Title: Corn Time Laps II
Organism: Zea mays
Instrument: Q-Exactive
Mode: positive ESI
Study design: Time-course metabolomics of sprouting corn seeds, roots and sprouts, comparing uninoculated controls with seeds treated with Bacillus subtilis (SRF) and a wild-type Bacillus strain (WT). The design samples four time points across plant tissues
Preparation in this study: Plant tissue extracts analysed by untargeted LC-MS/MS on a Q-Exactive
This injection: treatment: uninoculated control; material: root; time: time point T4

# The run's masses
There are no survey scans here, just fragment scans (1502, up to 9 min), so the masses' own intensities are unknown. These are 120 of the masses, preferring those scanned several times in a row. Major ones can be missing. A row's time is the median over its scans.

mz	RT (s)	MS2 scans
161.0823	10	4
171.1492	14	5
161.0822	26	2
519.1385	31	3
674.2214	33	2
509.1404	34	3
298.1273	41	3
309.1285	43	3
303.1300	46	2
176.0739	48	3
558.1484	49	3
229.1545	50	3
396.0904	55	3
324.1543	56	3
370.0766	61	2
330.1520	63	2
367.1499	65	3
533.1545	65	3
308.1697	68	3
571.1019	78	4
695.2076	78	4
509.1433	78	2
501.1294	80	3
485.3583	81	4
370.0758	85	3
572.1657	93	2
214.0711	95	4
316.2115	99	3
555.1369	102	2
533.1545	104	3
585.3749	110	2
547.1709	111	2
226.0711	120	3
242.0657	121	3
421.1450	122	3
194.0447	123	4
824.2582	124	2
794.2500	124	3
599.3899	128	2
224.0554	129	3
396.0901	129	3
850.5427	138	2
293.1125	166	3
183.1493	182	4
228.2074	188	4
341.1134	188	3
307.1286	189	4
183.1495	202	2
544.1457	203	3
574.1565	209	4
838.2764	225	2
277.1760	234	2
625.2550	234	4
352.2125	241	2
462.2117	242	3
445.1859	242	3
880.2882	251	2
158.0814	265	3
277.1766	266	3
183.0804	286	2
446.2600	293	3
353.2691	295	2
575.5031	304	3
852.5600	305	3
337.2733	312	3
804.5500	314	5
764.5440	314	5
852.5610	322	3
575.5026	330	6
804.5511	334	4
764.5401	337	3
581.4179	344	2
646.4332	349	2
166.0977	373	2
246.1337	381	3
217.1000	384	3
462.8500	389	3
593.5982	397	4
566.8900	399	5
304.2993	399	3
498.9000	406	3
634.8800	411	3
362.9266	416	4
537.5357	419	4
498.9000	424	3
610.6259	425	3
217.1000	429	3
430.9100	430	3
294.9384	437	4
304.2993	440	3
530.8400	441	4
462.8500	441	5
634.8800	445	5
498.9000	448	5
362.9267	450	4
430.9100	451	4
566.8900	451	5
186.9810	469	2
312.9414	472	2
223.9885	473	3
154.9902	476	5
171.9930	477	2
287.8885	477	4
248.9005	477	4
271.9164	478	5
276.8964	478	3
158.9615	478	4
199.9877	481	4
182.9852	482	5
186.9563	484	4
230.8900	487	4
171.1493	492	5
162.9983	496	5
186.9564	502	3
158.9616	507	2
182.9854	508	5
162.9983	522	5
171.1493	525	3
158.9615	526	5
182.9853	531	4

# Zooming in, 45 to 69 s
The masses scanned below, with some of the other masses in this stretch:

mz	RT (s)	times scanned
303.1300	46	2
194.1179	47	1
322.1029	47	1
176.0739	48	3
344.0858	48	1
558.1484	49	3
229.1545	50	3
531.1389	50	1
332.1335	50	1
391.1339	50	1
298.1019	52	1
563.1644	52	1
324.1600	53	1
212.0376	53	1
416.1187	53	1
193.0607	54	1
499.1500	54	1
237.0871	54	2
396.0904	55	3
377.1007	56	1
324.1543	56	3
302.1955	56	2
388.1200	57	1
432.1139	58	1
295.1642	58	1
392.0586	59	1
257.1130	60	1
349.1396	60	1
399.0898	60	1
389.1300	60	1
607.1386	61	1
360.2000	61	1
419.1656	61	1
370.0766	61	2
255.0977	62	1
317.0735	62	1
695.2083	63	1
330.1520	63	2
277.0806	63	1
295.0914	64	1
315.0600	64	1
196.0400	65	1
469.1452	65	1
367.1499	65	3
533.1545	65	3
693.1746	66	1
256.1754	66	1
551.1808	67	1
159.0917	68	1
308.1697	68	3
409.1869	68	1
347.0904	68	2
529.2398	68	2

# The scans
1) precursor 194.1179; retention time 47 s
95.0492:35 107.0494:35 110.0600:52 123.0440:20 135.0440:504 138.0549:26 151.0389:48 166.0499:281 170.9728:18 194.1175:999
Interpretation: [M+H]+ of C11H15NO2, probably 2-phenyl-2-(propylamino)acetic acid, CCCNC(C(=O)O)c1ccccc1. (p = 0.72).
Fragment ions:
95.0492 = C6H7O+ (loss of C5H9NO)
107.0494 = C7H7O+ (loss of C4H9NO)
110.0600 = C6H8NO+ (loss of C5H8O)
135.0440 = C8H7O2+ (*C(C(=O)O)c1ccccc1)
138.0549 = C7H8NO2+ (loss of C4H8)
194.1175 = precursor
Structure candidates for C11H15NO2 [M+H]+, most likely first:
2-phenyl-2-(propylamino)acetic acid, CCCNC(C(=O)O)c1ccccc1, p=72%
something else, p=28%

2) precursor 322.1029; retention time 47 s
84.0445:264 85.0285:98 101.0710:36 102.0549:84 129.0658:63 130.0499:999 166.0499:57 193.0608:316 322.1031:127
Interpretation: Ion formula C14H16N3O6+; adduct and structure open. (p = 1.00). Likely class: Carboxylic acids and derivatives.
Fragment ions:
84.0445 = C4H6NO+
85.0285 = C4H5O2+
102.0549 = C4H8NO2+
129.0658 = C5H9N2O2+ (loss of C9H7NO4)
130.0499 = C5H8NO3+ (loss of C9H8N2O3)
166.0499 = C8H8NO3+ (loss of C6H8N2O3)
193.0608 = C9H9N2O3+ (loss of C5H7NO3)
322.1031 = precursor

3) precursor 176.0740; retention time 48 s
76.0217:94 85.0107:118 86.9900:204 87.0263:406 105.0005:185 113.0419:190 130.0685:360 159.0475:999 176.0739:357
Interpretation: Ion C7H14NO2S+, likely [M+H]+ of C7H13NO2S; structure open. (p = 0.98). Likely class: Carboxylic acids and derivatives.
Fragment ions:
76.0217 = C2H6NS+ (loss of C5H8O2)
85.0107 = C4H5S+ (loss of C3H9NO2)
86.9900 = C3H3OS+ (loss of C4H11NO)
87.0263 = C4H7S+ (loss of C3H7NO2)
105.0005 = C3H5O2S+ (loss of C4H9N)
113.0419 = C6H9S+ (loss of CH5NO2)
130.0685 = C6H12NS+ (loss of CH2O2)
159.0475 = C7H11O2S+ (loss of NH3)
176.0739 = precursor
Structure candidates for C7H13NO2S [M+H]+, most likely first:
2-propyl-1,3-thiazolidine-4-carboxylic acid, CCCC1NC(C(=O)O)CS1, p=23%
2-propan-2-yl-1,3-thiazolidine-4-carboxylic acid, CC(C)C1NC(C(=O)O)CS1, p=7%
5,6-dimethylthiomorpholine-3-carboxylic acid, CC1NC(C(=O)O)CSC1C, p=5%
something else, p=65%

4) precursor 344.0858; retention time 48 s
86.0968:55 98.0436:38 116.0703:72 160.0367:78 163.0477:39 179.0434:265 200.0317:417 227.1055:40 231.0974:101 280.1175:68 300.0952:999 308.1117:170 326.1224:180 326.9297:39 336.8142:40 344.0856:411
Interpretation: Ion formula C14H15N3NaO6+; adduct and structure open. (p = 0.98). Likely class: Carboxylic acids and derivatives. This ion alone may not settle the call.
Fragment ions:
116.0703 = C5H10NO2+
160.0367 = C7H7NNaO2+ (loss of C7H8N2O4)
179.0434 = C6H8N2NaO3+ (loss of C8H7NO3)
200.0317 = C9H7NNaO3+ (loss of C5H8N2O3)
300.0952 = C13H15N3NaO4+ (loss of CO2)
344.0856 = precursor

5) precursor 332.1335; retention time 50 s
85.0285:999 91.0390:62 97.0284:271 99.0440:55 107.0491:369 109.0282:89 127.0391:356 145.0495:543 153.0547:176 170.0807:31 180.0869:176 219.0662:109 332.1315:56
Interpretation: Tentatively O=C(O)Cc1ccc(OC2OC(CO)C(O)C(O)C2O)cc1 or a related isomer (C14H18O8, [M+NH4]+). (p = 0.51). Likely class: Organooxygen compounds.
Fragment ions:
85.0285 = C4H5O2+
91.0390 = C3H7O3+
97.0284 = C5H5O2+
99.0440 = C5H7O2+
107.0491 = C7H7O+
109.0282 = C6H5O2+
127.0391 = C6H7O3+
145.0495 = C6H9O4+ (loss of C8H13NO4)
153.0547 = C8H9O3+ (loss of C6H13NO5)
180.0869 = C6H14NO5+ (loss of C8H8O3)
219.0662 = C12H11O4+
332.1315 = precursor
Structure candidates for C14H18O8 [M+NH4]+, most likely first:
O=C(O)Cc1ccc(OC2OC(CO)C(O)C(O)C2O)cc1, p=25%
O=C(Cc1ccc(O)cc1)OC1OC(CO)C(O)C(O)C1O (in silico), p=5%
2-Hydroxyphenylacetic acid O-b-glucoside, O=C(O)Cc1ccccc1OC1OC(CO)C(O)C(O)C1O, p=4%
Mandelic acid O-Glucopyranoside, O=C(O)C(OC1OC(CO)C(O)C(O)C1O)c1ccccc1, p=4%
something else, p=62%

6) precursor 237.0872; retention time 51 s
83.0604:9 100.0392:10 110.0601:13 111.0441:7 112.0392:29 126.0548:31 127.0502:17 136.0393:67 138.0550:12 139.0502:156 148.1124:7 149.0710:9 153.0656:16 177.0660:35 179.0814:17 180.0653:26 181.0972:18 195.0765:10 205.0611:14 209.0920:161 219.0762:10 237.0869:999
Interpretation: Ion formula C11H13N2O4+; adduct and structure open. (p = 0.99).
Fragment ions:
83.0604 = C4H7N2+ (loss of C7H6O4)
100.0392 = C4H6NO2+ (loss of C7H7NO2)
110.0601 = C6H8NO+ (loss of C5H5NO3)
111.0441 = C6H7O2+ (loss of C5H6N2O2)
112.0392 = C5H6NO2+ (loss of C6H7NO2)
126.0548 = C6H8NO2+ (loss of C5H5NO2)
127.0502 = C5H7N2O2+ (loss of C6H6O2)
136.0393 = C7H6NO2+ (loss of C4H7NO2)
138.0550 = C7H8NO2+ (loss of C4H5NO2)
139.0502 = C6H7N2O2+ (loss of C5H6O2)
149.0710 = C8H9N2O+ (loss of C3H4O3)
153.0656 = C7H9N2O2+ (loss of C4H4O2)
177.0660 = C9H9N2O2+ (loss of C2H4O2)
179.0814 = C9H11N2O2+ (loss of C2H2O2)
180.0653 = C9H10NO3+ (loss of C2H3NO)
181.0972 = C9H13N2O2+ (loss of C2O2)
195.0765 = C9H11N2O3+ (loss of C2H2O)
205.0611 = C10H9N2O3+ (loss of CH4O)
209.0920 = C10H13N2O3+ (loss of CO)
219.0762 = C11H11N2O3+ (loss of H2O)
237.0869 = precursor

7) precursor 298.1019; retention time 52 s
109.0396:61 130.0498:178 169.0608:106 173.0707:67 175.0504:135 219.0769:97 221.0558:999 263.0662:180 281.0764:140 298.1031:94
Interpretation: Precursor loses NH3 to 281.0764. Tentative formulas, best first: C12H16N3O6+ 0.75. Under C12H16N3O6+: peaks explained: 281.0764 C12H13N2O6+, 263.0662 C12H11N2O5+, 221.0558 C10H9N2O4+, 219.0769 C11H11N2O3+, 175.0504 C9H7N2O2+, 173.0707 C10H9N2O+, 169.0608 C7H9N2O3+, 130.0498 C5H8NO3+, 109.0396 C5H5N2O+. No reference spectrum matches.

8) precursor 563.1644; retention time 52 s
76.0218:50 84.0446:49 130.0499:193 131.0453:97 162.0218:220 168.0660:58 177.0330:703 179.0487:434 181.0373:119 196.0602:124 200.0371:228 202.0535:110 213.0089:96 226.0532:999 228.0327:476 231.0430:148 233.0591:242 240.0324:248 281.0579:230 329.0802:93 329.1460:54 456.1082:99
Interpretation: Low-mass fragments fit 168.0660 C8H10NO3+, 130.0499 C5H8NO3+. No confident formula. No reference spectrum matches.

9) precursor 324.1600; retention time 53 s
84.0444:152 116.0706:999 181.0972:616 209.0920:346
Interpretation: Low-mass fragments fit 116.0706 C5H10NO2+, 84.0444 C4H6NO+. Often a marker: 84.0444 (glutamate or glutamine fragment); isomers are possible. Tentative formulas, best first: C12H26N3O5S+ 0.31. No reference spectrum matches.

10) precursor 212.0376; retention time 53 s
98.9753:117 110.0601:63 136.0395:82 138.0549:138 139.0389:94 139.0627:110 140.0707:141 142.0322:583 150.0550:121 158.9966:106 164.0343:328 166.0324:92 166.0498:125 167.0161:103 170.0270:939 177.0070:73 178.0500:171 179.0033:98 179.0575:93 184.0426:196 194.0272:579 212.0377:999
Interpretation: Ion C9H10NO3S+, likely [M+H]+ of C9H9NO3S; structure open. (p = 0.97).
Fragment ions:
110.0601 = C6H8NO+ (loss of C3H2O2S)
136.0395 = C7H6NO2+ (loss of C2H4OS)
138.0549 = C7H8NO2+ (loss of C2H2OS)
139.0389 = C7H7O3+ (loss of C2H3NS)
139.0627 = C7H9NO2+•
140.0707 = C7H10NO2+ (loss of C2OS)
142.0322 = C6H8NOS+ (loss of C3H2O2)
150.0550 = C8H8NO2+ (loss of CH2OS)
164.0343 = C8H6NO3+ (loss of CH4S)
166.0324 = C8H8NOS+ (loss of CH2O2)
166.0498 = C8H8NO3+ (loss of CH2S)
167.0161 = C8H7O2S+ (loss of CH3NO)
170.0270 = C7H8NO2S+ (loss of C2H2O)
178.0500 = C9H8NO3+ (loss of H2S)
179.0033 = C8H5NO2S+•
184.0426 = C8H10NO2S+ (loss of CO)
194.0272 = C9H8NO2S+ (loss of H2O)
212.0377 = precursor

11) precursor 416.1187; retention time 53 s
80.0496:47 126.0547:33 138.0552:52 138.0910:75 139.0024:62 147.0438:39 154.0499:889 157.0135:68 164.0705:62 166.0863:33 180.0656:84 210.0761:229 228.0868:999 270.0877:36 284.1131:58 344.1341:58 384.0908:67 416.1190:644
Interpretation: Tentative composition C17H22NO11+. (p = 0.63).
Fragment ions:
80.0496 = C5H6N+
138.0552 = C7H8NO2+
138.0910 = C8H12NO+
154.0499 = C7H8NO3+
157.0135 = C6H5O5+
164.0705 = C9H10NO2+
180.0656 = C9H10NO3+
210.0761 = C10H12NO4+
228.0868 = C10H14NO5+ (loss of C7H8O6)
284.1131 = C13H18NO6+ (loss of C4H4O5)
344.1341 = C15H22NO8+ (loss of C2O3)
384.0908 = C16H18NO10+ (loss of CH4O)
416.1190 = precursor

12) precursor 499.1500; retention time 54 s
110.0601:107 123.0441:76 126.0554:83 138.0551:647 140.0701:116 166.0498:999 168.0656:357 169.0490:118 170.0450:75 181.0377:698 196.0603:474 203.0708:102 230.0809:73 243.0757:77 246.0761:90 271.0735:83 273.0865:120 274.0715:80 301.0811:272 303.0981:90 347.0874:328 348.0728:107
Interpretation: Low-mass fragments fit 138.0551 C7H8NO2+, 126.0554 C6H8NO2+. Tentative formulas, best first: C28H23N2O7+ 0.09. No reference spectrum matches.

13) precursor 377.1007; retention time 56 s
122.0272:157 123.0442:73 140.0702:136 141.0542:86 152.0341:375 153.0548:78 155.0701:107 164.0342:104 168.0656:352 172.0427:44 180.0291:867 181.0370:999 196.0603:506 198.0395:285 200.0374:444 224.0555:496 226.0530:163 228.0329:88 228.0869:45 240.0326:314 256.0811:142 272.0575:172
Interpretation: Low-mass fragments fit 153.0548 C8H9O3+. Tentative formulas, best first: C14H21N2O8S+ 0.19. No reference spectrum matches.

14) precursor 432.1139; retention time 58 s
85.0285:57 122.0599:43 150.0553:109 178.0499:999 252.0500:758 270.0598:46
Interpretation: Ion formula C17H22NO12+; adduct and structure open. (p = 0.92). Likely class: Organooxygen compounds.
Fragment ions:
85.0285 = C4H5O2+
122.0599 = C7H8NO+
150.0553 = C8H8NO2+
178.0499 = C9H8NO3+
252.0500 = C11H10NO6+ (loss of C6H12O6)
270.0598 = C11H12NO7+ (loss of C6H10O5)

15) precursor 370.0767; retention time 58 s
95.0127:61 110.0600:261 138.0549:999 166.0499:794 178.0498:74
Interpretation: Ion formula C15H16NO10+; adduct and structure open. (p = 0.97).
Fragment ions:
95.0127 = C5H3O2+
110.0600 = C6H8NO+
138.0549 = C7H8NO2+
166.0499 = C8H8NO3+
178.0498 = C9H8NO3+ (loss of C6H8O7)

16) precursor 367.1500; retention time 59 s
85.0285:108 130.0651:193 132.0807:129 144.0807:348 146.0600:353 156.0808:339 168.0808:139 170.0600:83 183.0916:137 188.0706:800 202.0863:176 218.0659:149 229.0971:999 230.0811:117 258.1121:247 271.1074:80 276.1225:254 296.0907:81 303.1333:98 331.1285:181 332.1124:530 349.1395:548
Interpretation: Level 3: C17H22N2O7 | [M+H]+ | 1-beta-D-Glucopyranosyl-L-tryptophan or isomer | NC(Cc1cn(C2OC(CO)C(O)C(O)C2O)c2ccccc12)C(=O)O. Belongs to Nucleosides, nucleotides, and analogues > Nucleoside and nucleotide analogues.
Fragment ions:
85.0285 = C4H5O2+
130.0651 = C9H8N+
132.0807 = C9H10N+
144.0807 = C10H10N+
146.0600 = C9H8NO+
156.0808 = C11H10N+
168.0808 = C12H10N+ (loss of C5H13NO7)
170.0600 = C11H8NO+ (loss of C6H15NO6)
183.0916 = C12H11N2+ (loss of C5H12O7)
188.0706 = C11H10NO2+ (loss of C6H13NO5)
202.0863 = C12H12NO2+ (loss of C5H11NO5)
218.0659 = C8H12NO6+ (loss of C9H11NO)
229.0971 = C13H13N2O2+ (loss of C4H10O5)
230.0811 = C13H12NO3+ (loss of C4H11NO4)
258.1121 = C15H16NO3+ (loss of C2H7NO4)
276.1225 = C15H18NO4+ (loss of C2H5NO3)
303.1333 = C16H19N2O4+ (loss of CH2O2 + H2O)
332.1124 = C17H18NO6+ (loss of H2O + NH3)

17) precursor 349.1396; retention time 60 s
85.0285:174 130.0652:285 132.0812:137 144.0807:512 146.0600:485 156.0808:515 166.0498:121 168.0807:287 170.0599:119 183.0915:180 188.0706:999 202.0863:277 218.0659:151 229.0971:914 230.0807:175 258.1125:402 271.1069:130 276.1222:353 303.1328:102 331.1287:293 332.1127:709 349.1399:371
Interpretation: Ion formula C17H21N2O6+; adduct and structure open. (p = 1.00).
Fragment ions:
85.0285 = C4H5O2+
130.0652 = C9H8N+
132.0812 = C9H10N+
144.0807 = C10H10N+
146.0600 = C9H8NO+
156.0808 = C11H10N+ (loss of C6H11NO6)
166.0498 = C8H8NO3+ (loss of C9H13NO3)
168.0807 = C12H10N+ (loss of C5H11NO6)
170.0599 = C11H8NO+ (loss of C6H13NO5)
183.0915 = C12H11N2+ (loss of C5H10O6)
188.0706 = C11H10NO2+ (loss of C6H11NO4)
202.0863 = C12H12NO2+ (loss of C5H9NO4)
218.0659 = C8H12NO6+ (loss of C9H9N)
229.0971 = C13H13N2O2+ (loss of C4H8O4)
230.0807 = C13H12NO3+ (loss of C4H9NO3)
258.1125 = C15H16NO3+ (loss of C2H5NO3)
271.1069 = C15H15N2O3+ (loss of C2H6O3)
276.1222 = C15H18NO4+ (loss of C2H3NO2)
303.1328 = C16H19N2O4+ (loss of CH2O2)
331.1287 = C17H19N2O5+ (loss of H2O)
332.1127 = C17H18NO6+ (loss of NH3)
349.1399 = precursor

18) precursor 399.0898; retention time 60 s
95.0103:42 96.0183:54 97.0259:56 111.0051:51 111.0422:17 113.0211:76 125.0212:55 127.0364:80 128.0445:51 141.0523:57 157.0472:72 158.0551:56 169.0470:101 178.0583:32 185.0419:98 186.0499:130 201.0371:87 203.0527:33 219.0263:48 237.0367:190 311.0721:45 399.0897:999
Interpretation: Ion C15H20NaO11+, likely [M+Na]+ of C15H20O11; structure open. (p = 0.85).
Fragment ions:
95.0103 = C3H4NaO2+
97.0259 = C3H6NaO2+
111.0051 = C3H4NaO3+
111.0422 = C4H8NaO2+
113.0211 = C3H6NaO3+
125.0212 = C4H6NaO3+
127.0364 = C4H8NaO3+
141.0523 = C5H10NaO3+
157.0472 = C5H10NaO4+
169.0470 = C6H10NaO4+
185.0419 = C6H10NaO5+
201.0371 = C6H10NaO6+ (loss of C9H10O5)
203.0527 = C6H12NaO6+ (loss of C9H8O5)
219.0263 = C9H8NaO5+ (loss of C6H12O6)
237.0367 = C9H10NaO6+ (loss of C6H10O5)
311.0721 = C12H16NaO8+ (loss of C3H4O3)
399.0897 = precursor

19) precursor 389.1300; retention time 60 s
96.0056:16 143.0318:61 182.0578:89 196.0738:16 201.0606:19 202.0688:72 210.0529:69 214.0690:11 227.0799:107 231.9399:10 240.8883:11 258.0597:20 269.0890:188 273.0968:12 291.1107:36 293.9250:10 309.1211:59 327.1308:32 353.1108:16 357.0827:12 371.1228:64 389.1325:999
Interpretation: Comes out with scan 16, and together they fit one molecule, C17H22N2O7, as [M+H]+ there and [M+Na]+ here. That would make the ion C17H22N2NaO7+.
Fragment ions:
96.0056 = C2H3NNaO2+
143.0318 = C4H8NaO4+
182.0578 = C10H9NNaO+
196.0738 = C11H11NNaO+ (loss of C6H11NO6)
202.0688 = C6H13NNaO5+ (loss of C11H9NO2)
210.0529 = C11H9NNaO2+ (loss of C6H13NO5)
214.0690 = C7H13NNaO5+ (loss of C10H9NO2)
227.0799 = C11H12N2NaO2+ (loss of C6H10O5)
269.0890 = C13H14N2NaO3+ (loss of C4H8O4)
273.0968 = C12H17O7+ (loss of C5H5N2Na)
309.1211 = C16H18N2NaO3+ (loss of CH4O4)
327.1308 = C16H20N2NaO4+ (loss of CH2O3)
371.1228 = C17H20N2NaO6+ (loss of H2O)
389.1325 = precursor
Structure candidates for C17H22N2O7 [M+Na]+, most likely first:
O=CC(NC(Cc1c[nH]c2ccccc12)C(=O)O)C(O)C(O)C(O)CO (in silico), p=12%
O=C(O)C(CC1=C2C=CC=CC2N=C1)NCC1(O)OCC(O)C(O)C1O, p=10%
O=C(O)C(Cc1c[nH]c2ccccc12)NCC(=O)C(O)C(O)C(O)CO, p=3%
something else, p=75%

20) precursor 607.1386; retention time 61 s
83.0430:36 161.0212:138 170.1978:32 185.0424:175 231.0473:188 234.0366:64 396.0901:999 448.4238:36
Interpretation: Tentative formulas, best first: C29H28NaO13+ 0.20. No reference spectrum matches.

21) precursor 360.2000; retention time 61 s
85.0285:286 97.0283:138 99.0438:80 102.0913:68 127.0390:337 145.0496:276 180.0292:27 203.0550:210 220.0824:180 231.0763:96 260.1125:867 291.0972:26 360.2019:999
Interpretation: Tentative composition C17H30NO7+. (p = 0.77).
Fragment ions:
85.0285 = C4H5O2+
97.0283 = C5H5O2+
99.0438 = C5H7O2+
102.0913 = C5H12NO+
127.0390 = C6H7O3+
145.0496 = C6H9O4+
203.0550 = C8H11O6+ (loss of C9H19NO)
220.0824 = C8H14NO6+ (loss of C9H16O)
260.1125 = C11H18NO6+ (loss of C6H12O)
360.2019 = precursor

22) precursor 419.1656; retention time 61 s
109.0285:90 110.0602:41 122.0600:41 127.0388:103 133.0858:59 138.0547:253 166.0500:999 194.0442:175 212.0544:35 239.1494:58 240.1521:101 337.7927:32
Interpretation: Tentative formulas, best first: C17H27N2O10+ 0.63. Under C17H27N2O10+: assigned ions: 239.1494 C10H23O6+, 194.0442 C9H8NO4+, 166.0500 C8H8NO3+, 138.0547 C7H8NO2+, 133.0858 C6H13O3+, 127.0388 C6H7O3+, 122.0600 C7H8NO+, 110.0602 C6H8NO+, 109.0285 C6H5O2+. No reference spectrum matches.

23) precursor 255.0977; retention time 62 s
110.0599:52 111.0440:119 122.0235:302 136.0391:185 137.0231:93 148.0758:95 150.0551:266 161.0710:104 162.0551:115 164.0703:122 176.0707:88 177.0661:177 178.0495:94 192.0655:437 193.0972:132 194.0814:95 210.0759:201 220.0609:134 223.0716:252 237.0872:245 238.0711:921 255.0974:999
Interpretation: Ion formula C11H15N2O5+; adduct and structure open. (p = 1.00).
Fragment ions:
110.0599 = C6H8NO+ (loss of C5H7NO4)
111.0440 = C6H7O2+ (loss of C5H8N2O3)
122.0235 = C6H4NO2+ (loss of C5H11NO3)
136.0391 = C7H6NO2+ (loss of C4H9NO3)
137.0231 = C7H5O3+ (loss of C4H10N2O2)
148.0758 = C9H10NO+ (loss of C2H5NO4)
150.0551 = C8H8NO2+ (loss of C3H7NO3)
161.0710 = C9H9N2O+ (loss of C2H6O4)
162.0551 = C9H8NO2+ (loss of C2H7NO3)
164.0703 = C9H10NO2+ (loss of C2H5NO3)
176.0707 = C10H10NO2+ (loss of CH5NO3)
177.0661 = C9H9N2O2+ (loss of C2H6O3)
178.0495 = C9H8NO3+ (loss of C2H7NO2)
192.0655 = C10H10NO3+ (loss of CH5NO2)
193.0972 = C10H13N2O2+ (loss of CH2O3)
194.0814 = C10H12NO3+ (loss of CH3NO2)
210.0759 = C10H12NO4+ (loss of CH3NO)
220.0609 = C11H10NO4+ (loss of H2O + NH3)
223.0716 = C10H11N2O4+ (loss of CH4O)
237.0872 = C11H13N2O4+ (loss of H2O)
238.0711 = C11H12NO5+ (loss of NH3)
255.0974 = precursor

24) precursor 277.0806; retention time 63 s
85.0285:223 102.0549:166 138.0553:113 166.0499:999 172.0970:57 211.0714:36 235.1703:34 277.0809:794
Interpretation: Tentative composition C13H13N2O5+. This ion alone may not settle the call. (p = 0.57).
Fragment ions:
85.0285 = C4H5O2+ (loss of C9H8N2O3)
102.0549 = C4H8NO2+ (loss of C9H5NO3)
138.0553 = C7H8NO2+ (loss of C6H5NO3)
166.0499 = C8H8NO3+ (loss of C5H5NO2)
277.0809 = precursor

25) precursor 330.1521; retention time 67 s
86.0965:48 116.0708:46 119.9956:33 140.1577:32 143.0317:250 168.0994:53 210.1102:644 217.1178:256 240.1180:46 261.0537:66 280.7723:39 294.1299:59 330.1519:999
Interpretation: Tentative composition C13H25NNaO7+. (p = 0.88).
Fragment ions:
86.0965 = C5H12N+
116.0708 = C5H10NO2+
143.0317 = C4H8NaO4+ (loss of C9H17NO3)
168.0994 = C7H15NNaO2+ (loss of C6H10O5)
210.1102 = C9H17NNaO3+ (loss of C4H8O4)
330.1519 = precursor

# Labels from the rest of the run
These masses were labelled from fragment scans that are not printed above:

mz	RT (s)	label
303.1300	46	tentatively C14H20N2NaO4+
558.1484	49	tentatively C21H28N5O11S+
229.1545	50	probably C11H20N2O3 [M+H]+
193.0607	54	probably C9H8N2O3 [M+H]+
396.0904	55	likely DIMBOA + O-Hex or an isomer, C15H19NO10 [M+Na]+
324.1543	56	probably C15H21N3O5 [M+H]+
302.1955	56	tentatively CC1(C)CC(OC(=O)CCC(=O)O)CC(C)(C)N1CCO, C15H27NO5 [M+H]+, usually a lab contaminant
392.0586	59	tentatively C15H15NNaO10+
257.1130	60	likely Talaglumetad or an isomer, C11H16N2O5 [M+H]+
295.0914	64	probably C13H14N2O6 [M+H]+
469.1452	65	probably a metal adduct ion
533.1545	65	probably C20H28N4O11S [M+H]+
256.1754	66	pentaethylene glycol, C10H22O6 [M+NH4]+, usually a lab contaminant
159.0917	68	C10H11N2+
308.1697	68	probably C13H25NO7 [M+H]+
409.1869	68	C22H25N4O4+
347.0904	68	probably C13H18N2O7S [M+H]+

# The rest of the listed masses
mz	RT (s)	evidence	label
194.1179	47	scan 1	likely 2-phenyl-2-(propylamino)acetic acid, C11H15NO2 [M+H]+
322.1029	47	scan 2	C14H16N3O6+
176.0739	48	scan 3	probably C7H13NO2S [M+H]+
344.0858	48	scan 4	probably C14H15N3NaO6+
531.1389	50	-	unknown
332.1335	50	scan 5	tentatively O=C(O)Cc1ccc(OC2OC(CO)C(O)C(O)C2O)cc1 or an isomer, C14H18O8 [M+NH4]+
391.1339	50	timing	probably [M+NH4]+ of the molecule that gives 396.0904 (likely DIMBOA + O-Hex or an isomer)
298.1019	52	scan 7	unknown
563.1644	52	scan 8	unknown
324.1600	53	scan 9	unknown
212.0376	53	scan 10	probably C9H9NO3S [M+H]+
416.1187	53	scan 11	tentatively C17H22NO11+
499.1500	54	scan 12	unknown
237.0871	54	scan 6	C11H13N2O4+
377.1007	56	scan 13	unknown
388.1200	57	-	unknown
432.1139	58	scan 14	C17H22NO12+
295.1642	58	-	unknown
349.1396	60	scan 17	C17H21N2O6+
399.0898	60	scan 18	probably C15H20O11 [M+Na]+
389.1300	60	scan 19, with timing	probably [M+Na]+ of the molecule that gives 367.1499 (tentatively 1-beta-D-Glucopyranosyl-L-tryptophan or an isomer)
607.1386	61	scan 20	unknown
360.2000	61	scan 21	tentatively C17H30NO7+
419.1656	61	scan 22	unknown
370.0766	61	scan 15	C15H16NO10+
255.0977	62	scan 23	C11H15N2O5+
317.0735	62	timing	probably [M+Na]+ of the molecule that gives 295.0914 (C13H14N2O6)
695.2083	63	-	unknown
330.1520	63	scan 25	tentatively C13H25NNaO7+
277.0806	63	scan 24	tentatively C13H13N2O5+
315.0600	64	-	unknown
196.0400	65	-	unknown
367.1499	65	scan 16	tentatively 1-beta-D-Glucopyranosyl-L-tryptophan or an isomer, C17H22N2O7 [M+H]+
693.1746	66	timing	probably [2M+H]+ of the molecule that gives 347.0904 (C13H18N2O7S)
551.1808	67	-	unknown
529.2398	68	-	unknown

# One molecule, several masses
- At 55 s, 2 masses probably come from one molecule, likely DIMBOA + O-Hex or an isomer (C15H19NO10): 396.0904 [M+Na]+ and 391.1339 [M+NH4]+.
- At 64 s, 2 masses probably come from one molecule, C13H14N2O6: 295.0914 [M+H]+ and 317.0735 [M+Na]+.
- At 65 s, 2 masses probably come from one molecule, tentatively 1-beta-D-Glucopyranosyl-L-tryptophan or an isomer (C17H22N2O7): 367.1499 [M+H]+ and 389.1300 [M+Na]+.
- At 68 s, 2 masses probably come from one molecule, C13H18N2O7S: 347.0904 [M+H]+ and 693.1746 [2M+H]+.